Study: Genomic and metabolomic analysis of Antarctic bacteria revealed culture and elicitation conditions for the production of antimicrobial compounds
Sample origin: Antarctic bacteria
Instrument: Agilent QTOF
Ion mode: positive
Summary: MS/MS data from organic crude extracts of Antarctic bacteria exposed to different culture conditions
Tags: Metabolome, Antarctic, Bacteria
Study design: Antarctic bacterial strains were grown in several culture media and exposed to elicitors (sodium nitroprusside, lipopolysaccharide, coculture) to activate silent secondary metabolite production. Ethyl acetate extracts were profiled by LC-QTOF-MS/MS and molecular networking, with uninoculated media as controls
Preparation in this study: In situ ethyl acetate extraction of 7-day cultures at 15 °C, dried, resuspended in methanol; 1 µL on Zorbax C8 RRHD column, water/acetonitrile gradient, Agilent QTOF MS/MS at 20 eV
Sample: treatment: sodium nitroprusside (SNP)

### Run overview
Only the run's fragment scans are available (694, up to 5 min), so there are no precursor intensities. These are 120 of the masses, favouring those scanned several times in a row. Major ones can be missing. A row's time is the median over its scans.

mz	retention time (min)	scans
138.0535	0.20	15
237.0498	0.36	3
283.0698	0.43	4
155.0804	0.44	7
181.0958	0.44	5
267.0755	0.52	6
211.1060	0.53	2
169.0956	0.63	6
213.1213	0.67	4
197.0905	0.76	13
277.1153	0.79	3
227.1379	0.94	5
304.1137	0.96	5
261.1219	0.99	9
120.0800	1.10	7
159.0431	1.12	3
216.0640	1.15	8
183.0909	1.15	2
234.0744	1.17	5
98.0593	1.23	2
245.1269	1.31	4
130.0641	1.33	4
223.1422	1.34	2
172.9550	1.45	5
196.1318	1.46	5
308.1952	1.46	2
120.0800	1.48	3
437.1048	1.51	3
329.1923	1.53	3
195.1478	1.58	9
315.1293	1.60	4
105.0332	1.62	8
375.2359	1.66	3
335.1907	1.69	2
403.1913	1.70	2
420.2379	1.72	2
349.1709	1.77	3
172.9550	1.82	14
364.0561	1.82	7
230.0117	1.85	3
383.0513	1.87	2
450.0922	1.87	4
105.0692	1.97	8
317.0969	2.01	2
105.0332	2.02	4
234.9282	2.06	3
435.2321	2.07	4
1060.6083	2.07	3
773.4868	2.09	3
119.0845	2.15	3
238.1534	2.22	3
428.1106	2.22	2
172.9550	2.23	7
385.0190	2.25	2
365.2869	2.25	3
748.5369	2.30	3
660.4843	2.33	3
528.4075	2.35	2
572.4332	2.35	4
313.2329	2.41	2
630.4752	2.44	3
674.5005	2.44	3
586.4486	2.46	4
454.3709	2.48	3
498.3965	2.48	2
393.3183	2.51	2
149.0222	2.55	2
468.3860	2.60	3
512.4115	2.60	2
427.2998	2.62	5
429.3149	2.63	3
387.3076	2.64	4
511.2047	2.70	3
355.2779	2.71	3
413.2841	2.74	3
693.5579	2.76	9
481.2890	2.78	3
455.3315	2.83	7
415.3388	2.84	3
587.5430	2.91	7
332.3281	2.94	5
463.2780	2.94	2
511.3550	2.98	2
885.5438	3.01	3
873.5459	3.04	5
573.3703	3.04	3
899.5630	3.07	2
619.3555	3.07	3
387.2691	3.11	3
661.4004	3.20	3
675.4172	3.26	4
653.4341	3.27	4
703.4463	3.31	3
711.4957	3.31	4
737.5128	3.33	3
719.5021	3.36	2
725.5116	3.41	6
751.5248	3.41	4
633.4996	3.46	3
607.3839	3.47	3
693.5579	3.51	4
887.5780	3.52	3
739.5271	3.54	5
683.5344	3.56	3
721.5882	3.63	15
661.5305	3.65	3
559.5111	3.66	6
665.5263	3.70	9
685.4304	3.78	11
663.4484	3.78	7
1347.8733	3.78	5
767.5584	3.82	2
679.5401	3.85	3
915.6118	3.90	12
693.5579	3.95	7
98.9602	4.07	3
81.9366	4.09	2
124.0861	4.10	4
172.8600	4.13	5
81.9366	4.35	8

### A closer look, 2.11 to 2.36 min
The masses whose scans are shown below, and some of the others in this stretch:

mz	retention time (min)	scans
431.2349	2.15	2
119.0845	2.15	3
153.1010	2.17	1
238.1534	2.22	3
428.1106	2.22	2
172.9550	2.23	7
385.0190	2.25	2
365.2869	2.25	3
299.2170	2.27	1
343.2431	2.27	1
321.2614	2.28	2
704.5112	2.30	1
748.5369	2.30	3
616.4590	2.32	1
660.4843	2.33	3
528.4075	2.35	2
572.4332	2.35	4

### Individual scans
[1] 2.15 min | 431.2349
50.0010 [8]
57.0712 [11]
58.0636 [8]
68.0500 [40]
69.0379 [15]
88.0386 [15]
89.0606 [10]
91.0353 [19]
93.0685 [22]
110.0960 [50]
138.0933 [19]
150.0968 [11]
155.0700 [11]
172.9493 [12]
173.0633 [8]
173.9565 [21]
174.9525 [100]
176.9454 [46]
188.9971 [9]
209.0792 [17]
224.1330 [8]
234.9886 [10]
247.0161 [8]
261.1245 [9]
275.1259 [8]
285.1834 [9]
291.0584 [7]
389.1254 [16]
Small ions: 89.0606 C4H9O2+, 88.0386 C3H6NO2+, 68.0500 C4H6N+, 58.0636 C3H8N+, 57.0712 C4H9+.

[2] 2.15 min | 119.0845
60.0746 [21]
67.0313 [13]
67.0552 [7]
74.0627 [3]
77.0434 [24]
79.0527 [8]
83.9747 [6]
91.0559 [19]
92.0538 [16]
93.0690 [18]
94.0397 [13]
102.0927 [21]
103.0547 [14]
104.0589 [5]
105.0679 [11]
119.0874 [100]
Mass differences fit CH3NO to 74.0627. Small ions: 103.0547 C8H7+, 67.0552 C5H7+.

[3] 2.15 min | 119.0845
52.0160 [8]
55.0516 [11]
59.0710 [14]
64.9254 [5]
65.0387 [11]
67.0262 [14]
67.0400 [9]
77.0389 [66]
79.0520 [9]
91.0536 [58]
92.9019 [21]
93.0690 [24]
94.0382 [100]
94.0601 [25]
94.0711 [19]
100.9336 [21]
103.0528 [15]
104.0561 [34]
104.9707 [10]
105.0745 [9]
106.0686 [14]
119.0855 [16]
Ion formula C9H11+; adduct and structure open. Much of the strong signal is not assigned to this ion.

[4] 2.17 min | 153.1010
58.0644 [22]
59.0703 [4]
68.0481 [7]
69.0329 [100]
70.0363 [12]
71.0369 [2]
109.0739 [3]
Likely formula C8H12N2O ([M+H]+, ion C8H13N2O+).
Peak assignments:
  m/z 58.0644 C3H8N+ (C5H5NO lost)
  m/z 68.0481 C4H6N+ (C4H7NO lost)
  m/z 69.0329 C4H5O+ (C4H8N2 lost)

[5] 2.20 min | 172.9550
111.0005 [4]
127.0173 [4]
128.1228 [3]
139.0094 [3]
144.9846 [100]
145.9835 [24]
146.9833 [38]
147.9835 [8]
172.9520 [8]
Likely inorganic or metal-containing ion.

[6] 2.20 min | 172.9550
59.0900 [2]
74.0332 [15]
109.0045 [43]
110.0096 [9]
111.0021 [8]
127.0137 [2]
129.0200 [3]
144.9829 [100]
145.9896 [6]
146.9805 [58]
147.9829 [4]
Likely inorganic or metal-containing ion.

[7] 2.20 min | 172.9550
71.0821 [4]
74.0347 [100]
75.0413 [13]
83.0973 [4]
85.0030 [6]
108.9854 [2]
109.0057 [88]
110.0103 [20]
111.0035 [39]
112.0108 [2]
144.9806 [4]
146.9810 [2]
Likely inorganic or metal-containing ion. A better scan would help confirm this.

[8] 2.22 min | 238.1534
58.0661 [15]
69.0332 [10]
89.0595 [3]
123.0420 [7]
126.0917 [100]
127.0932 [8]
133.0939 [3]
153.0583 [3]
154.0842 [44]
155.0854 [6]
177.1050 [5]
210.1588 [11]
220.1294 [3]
Ion formula probably C12H20N3O2+.
Peak assignments:
  m/z 58.0661 C3H8N+ (C9H12N2O2 lost)
  m/z 69.0332 C4H5O+ (C8H15N3O lost)
  m/z 126.0917 C7H12NO+ (C5H8N2O lost)
  m/z 154.0842 C8H12NO2+ (C4H8N2 lost)
  m/z 210.1588 C11H20N3O+ (CO lost)

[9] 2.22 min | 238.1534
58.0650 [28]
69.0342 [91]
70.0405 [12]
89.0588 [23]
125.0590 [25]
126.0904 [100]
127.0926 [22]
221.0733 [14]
Formula candidates: C12H20N3O2+ 0.55. Top candidate: [M+H]+ of C12H19N3O2. Under C12H20N3O2+: assigned ions: 126.0904 C7H12NO+, 125.0590 C7H9O2+, 69.0342 C4H5O+, 58.0650 C3H8N+.

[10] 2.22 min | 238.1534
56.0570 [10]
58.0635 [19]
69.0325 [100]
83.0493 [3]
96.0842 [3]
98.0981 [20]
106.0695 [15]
Small ions: 58.0635 C3H8N+. Formula candidates: C12H20N3O2+ 0.24.

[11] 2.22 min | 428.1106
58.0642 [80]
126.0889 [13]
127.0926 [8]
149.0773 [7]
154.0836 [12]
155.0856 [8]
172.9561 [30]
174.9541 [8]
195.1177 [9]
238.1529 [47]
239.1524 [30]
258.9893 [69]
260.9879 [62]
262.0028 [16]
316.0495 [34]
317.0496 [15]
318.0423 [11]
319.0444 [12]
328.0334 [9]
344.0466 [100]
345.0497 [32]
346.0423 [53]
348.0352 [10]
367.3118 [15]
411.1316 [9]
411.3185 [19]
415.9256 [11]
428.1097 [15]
Likely formula C19H23Cl2N3O4 ([M+H]+, ion C19H24Cl2N3O4+). Class: Benzene and substituted derivatives. A better scan would help confirm this.
Peak assignments:
  m/z 58.0642 C3H8N+
  m/z 155.0856 C12H11+
  m/z 172.9561 C7H3Cl2O+
  m/z 195.1177 C15H15+
  m/z 238.1529 C12H20N3O2+ (C7H4Cl2O2 lost)
  m/z 239.1524 C16H19N2+ (C3H5Cl2NO4 lost)
  m/z 262.0028 C10H10Cl2NO3+ (C9H14N2O lost)
  m/z 316.0495 C14H16Cl2NO3+ (C5H8N2O lost)
  m/z 317.0496 C18H15Cl2O+
  m/z 428.1097 C19H24Cl2N3O4+ (precursor)

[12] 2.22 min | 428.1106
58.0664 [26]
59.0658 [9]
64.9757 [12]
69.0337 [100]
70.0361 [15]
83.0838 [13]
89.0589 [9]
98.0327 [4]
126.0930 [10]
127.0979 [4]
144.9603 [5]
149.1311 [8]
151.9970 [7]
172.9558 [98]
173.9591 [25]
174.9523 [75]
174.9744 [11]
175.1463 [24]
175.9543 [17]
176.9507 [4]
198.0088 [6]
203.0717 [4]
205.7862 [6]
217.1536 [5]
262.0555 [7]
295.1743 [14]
Ion formula probably C19H24Cl2N3O4+.
Peak assignments:
  m/z 58.0664 C3H8N+
  m/z 69.0337 C4H5O+
  m/z 83.0838 C6H11+
  m/z 144.9603 C6H3Cl2+
  m/z 149.1311 C11H17+
  m/z 172.9558 C7H3Cl2O+
  m/z 174.9523 C4ClN2O4+
  m/z 175.1463 C13H19+
  m/z 217.1536 C10H21N2O3+
  m/z 262.0555 C9H13ClN3O4+ (C10H11Cl lost)

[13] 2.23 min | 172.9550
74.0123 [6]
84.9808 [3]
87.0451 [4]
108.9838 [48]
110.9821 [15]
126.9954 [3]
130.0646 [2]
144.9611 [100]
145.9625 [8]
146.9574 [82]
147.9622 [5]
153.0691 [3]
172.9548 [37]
Likely inorganic or metal-containing ion.

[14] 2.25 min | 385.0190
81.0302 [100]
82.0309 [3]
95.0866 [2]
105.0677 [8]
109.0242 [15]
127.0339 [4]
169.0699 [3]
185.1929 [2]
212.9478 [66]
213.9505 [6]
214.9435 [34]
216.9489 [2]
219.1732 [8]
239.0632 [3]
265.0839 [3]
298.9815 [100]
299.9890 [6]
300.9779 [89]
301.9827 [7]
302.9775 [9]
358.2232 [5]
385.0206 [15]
Likely inorganic or metal-containing ion.

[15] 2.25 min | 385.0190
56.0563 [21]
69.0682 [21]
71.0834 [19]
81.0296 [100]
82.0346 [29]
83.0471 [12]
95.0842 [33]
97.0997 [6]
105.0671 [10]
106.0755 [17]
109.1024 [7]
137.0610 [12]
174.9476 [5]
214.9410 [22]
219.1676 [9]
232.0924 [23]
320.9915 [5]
Likely inorganic or metal-containing ion. A better scan would help confirm this.

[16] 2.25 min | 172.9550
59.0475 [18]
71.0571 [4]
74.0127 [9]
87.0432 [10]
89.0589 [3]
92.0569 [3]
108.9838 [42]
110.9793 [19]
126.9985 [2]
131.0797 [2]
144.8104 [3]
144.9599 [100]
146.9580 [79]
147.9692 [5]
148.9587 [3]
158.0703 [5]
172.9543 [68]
Likely inorganic or metal-containing ion.

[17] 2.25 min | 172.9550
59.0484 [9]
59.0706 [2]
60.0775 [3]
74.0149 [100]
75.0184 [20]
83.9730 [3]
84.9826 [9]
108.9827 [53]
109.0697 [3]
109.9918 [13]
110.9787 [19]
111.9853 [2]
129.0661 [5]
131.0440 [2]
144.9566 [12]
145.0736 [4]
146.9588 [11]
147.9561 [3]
Likely inorganic or metal-containing ion. A better scan would help confirm this.

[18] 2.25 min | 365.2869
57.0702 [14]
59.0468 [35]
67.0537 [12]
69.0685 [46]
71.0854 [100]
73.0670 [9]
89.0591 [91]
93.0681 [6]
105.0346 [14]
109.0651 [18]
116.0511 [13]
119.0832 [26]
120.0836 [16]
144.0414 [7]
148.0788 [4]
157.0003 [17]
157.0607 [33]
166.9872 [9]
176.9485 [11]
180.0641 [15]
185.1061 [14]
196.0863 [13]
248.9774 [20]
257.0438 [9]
Tentatively 3,6,9,12,15-Pentaoxatetracosan-1-ol, CCCCCCCCCOCCOCCOCCOCCOCCO (C19H40O6, [M+H]+).
Peak assignments:
  m/z 57.0702 C4H9+
  m/z 67.0537 C5H7+
  m/z 69.0685 C5H9+
  m/z 71.0854 C5H11+
  m/z 89.0591 C4H9O2+
  m/z 93.0681 C7H9+
  m/z 105.0346 C7H5O+
  m/z 109.0651 C7H9O+
Candidates for C19H40O6 [M+H]+, with the chance of each:
  3,6,9,12,15-Pentaoxatetracosan-1-ol, CCCCCCCCCOCCOCCOCCOCCOCCO (60%)
  other (40%)

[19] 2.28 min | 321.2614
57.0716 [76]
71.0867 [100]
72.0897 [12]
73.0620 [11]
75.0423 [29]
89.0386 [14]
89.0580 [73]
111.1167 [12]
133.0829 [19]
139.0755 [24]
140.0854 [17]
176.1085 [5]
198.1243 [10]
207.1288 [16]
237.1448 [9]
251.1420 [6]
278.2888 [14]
Likely formula C17H36O5 ([M+H]+, ion C17H37O5+).
Peak assignments:
  m/z 71.0867 C5H11+
  m/z 75.0423 C3H7O2+
  m/z 89.0386 C7H5+
  m/z 111.1167 C8H15+
  m/z 139.0755 C8H11O2+
Candidates for C17H36O5 [M+H]+, with the chance of each:
  2-[2-[2-(2-nonoxyethoxy)ethoxy]ethoxy]ethanol, CCCCCCCCCOCCOCCOCCOCCO (46%)
  1-decoxy-3-[2-(2-hydroxyethoxy)ethoxy]propan-2-ol, CCCCCCCCCCOCC(O)COCCOCCO (3%)
  other (51%)

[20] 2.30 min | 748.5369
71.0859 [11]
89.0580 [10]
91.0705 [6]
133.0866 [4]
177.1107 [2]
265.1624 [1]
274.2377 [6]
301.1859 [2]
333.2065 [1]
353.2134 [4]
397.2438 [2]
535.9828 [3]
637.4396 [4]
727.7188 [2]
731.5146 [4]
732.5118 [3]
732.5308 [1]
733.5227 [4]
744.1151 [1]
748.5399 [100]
Ion formula probably C36H78NO14+. A better scan would help confirm this.
Peak assignments:
  m/z 71.0859 C5H11+
  m/z 89.0580 C4H9O2+
  m/z 133.0866 C6H13O3+
  m/z 177.1107 C8H17O4+
  m/z 265.1624 C12H25O6+
  m/z 274.2377 C15H32NO3+
  m/z 333.2065 C20H29O4+
  m/z 397.2438 C18H37O9+
  m/z 731.5146 C36H75O14+ (NH3 lost)
  m/z 732.5118 C35H74NO14+ (CH4 lost)
  m/z 748.5399 C36H78NO14+ (precursor)

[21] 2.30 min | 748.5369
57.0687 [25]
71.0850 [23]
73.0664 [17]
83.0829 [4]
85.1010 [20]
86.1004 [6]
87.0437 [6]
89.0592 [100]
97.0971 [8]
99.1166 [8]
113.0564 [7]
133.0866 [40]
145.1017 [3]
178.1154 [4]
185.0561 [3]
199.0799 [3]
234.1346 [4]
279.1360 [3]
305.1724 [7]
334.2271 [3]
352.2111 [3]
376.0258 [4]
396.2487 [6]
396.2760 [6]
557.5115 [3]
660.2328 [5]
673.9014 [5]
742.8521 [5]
[M+NH4]+ of C36H74O14; a weak lead is CCCCCCCCCCOCCOCCOCCOCCOCCOCCOCCOCCOCCOCCOCCOCCOCCO or something close to it.
Peak assignments:
  m/z 57.0687 C4H9+
  m/z 71.0850 C5H11+
  m/z 85.1010 C6H13+
  m/z 87.0437 C4H7O2+
  m/z 89.0592 C4H9O2+
  m/z 99.1166 C7H15+
  m/z 133.0866 C6H13O3+
  m/z 305.1724 C18H25O4+
  m/z 396.2760 C22H38NO5+

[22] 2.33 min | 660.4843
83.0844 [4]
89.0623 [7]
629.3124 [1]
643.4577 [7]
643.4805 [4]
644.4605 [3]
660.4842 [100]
Ion formula probably C32H70NO12+. A better scan would help confirm this.
Peak assignments:
  m/z 83.0844 C6H11+
  m/z 643.4577 C32H67O12+ (NH3 lost)
  m/z 660.4842 C32H70NO12+ (precursor)

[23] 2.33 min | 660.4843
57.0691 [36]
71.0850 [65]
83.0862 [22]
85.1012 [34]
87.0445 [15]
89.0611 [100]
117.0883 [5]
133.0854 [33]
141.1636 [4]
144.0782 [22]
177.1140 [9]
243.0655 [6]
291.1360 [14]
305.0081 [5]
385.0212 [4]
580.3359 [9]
[M+NH4]+ of C32H66O12; a weak lead is CCCCCCCCCCOCCOCCOCCOCCOCCOCCOCCOCCOCCOCCOCCO or something close to it.
Peak assignments:
  m/z 57.0691 C4H9+
  m/z 71.0850 C5H11+
  m/z 83.0862 C6H11+
  m/z 85.1012 C6H13+
  m/z 87.0445 C4H7O2+
  m/z 89.0611 C4H9O2+
  m/z 133.0854 C6H13O3+

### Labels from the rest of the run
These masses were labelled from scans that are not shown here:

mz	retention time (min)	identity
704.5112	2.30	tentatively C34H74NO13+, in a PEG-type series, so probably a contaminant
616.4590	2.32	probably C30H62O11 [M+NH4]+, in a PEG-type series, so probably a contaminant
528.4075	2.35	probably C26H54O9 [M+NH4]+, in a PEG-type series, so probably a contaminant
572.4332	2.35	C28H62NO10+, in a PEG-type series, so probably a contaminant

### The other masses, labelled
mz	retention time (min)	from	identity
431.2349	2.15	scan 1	unknown
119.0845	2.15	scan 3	probably C9H11+ (the spectrum may be mixed)
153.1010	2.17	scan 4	probably C8H12N2O [M+H]+
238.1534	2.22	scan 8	tentatively C12H20N3O2+
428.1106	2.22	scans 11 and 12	probably C19H23Cl2N3O4 [M+H]+
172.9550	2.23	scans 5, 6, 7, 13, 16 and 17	probably an inorganic or metal-containing ion
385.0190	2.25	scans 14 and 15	probably an inorganic or metal-containing ion
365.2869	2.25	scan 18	tentatively 3,6,9,12,15-Pentaoxatetracosan-1-ol, C19H40O6 [M+H]+, usually a lab contaminant
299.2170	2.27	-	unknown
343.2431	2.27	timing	probably [M+Na]+ of the molecule that gives 321.2614 (C17H36O5)
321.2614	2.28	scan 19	probably C17H36O5 [M+H]+
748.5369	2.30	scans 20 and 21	tentatively CCCCCCCCCCOCCOCCOCCOCCOCCOCCOCCOCCOCCOCCOCCOCCOCCO or an isomer, C36H74O14 [M+NH4]+, usually a lab contaminant
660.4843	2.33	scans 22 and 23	tentatively CCCCCCCCCCOCCOCCOCCOCCOCCOCCOCCOCCOCCOCCOCCO or an isomer, C32H66O12 [M+NH4]+, usually a lab contaminant

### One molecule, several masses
- At 2.28 min, 2 masses probably come from one molecule, C17H36O5: 321.2614 [M+H]+ and 343.2431 [M+Na]+.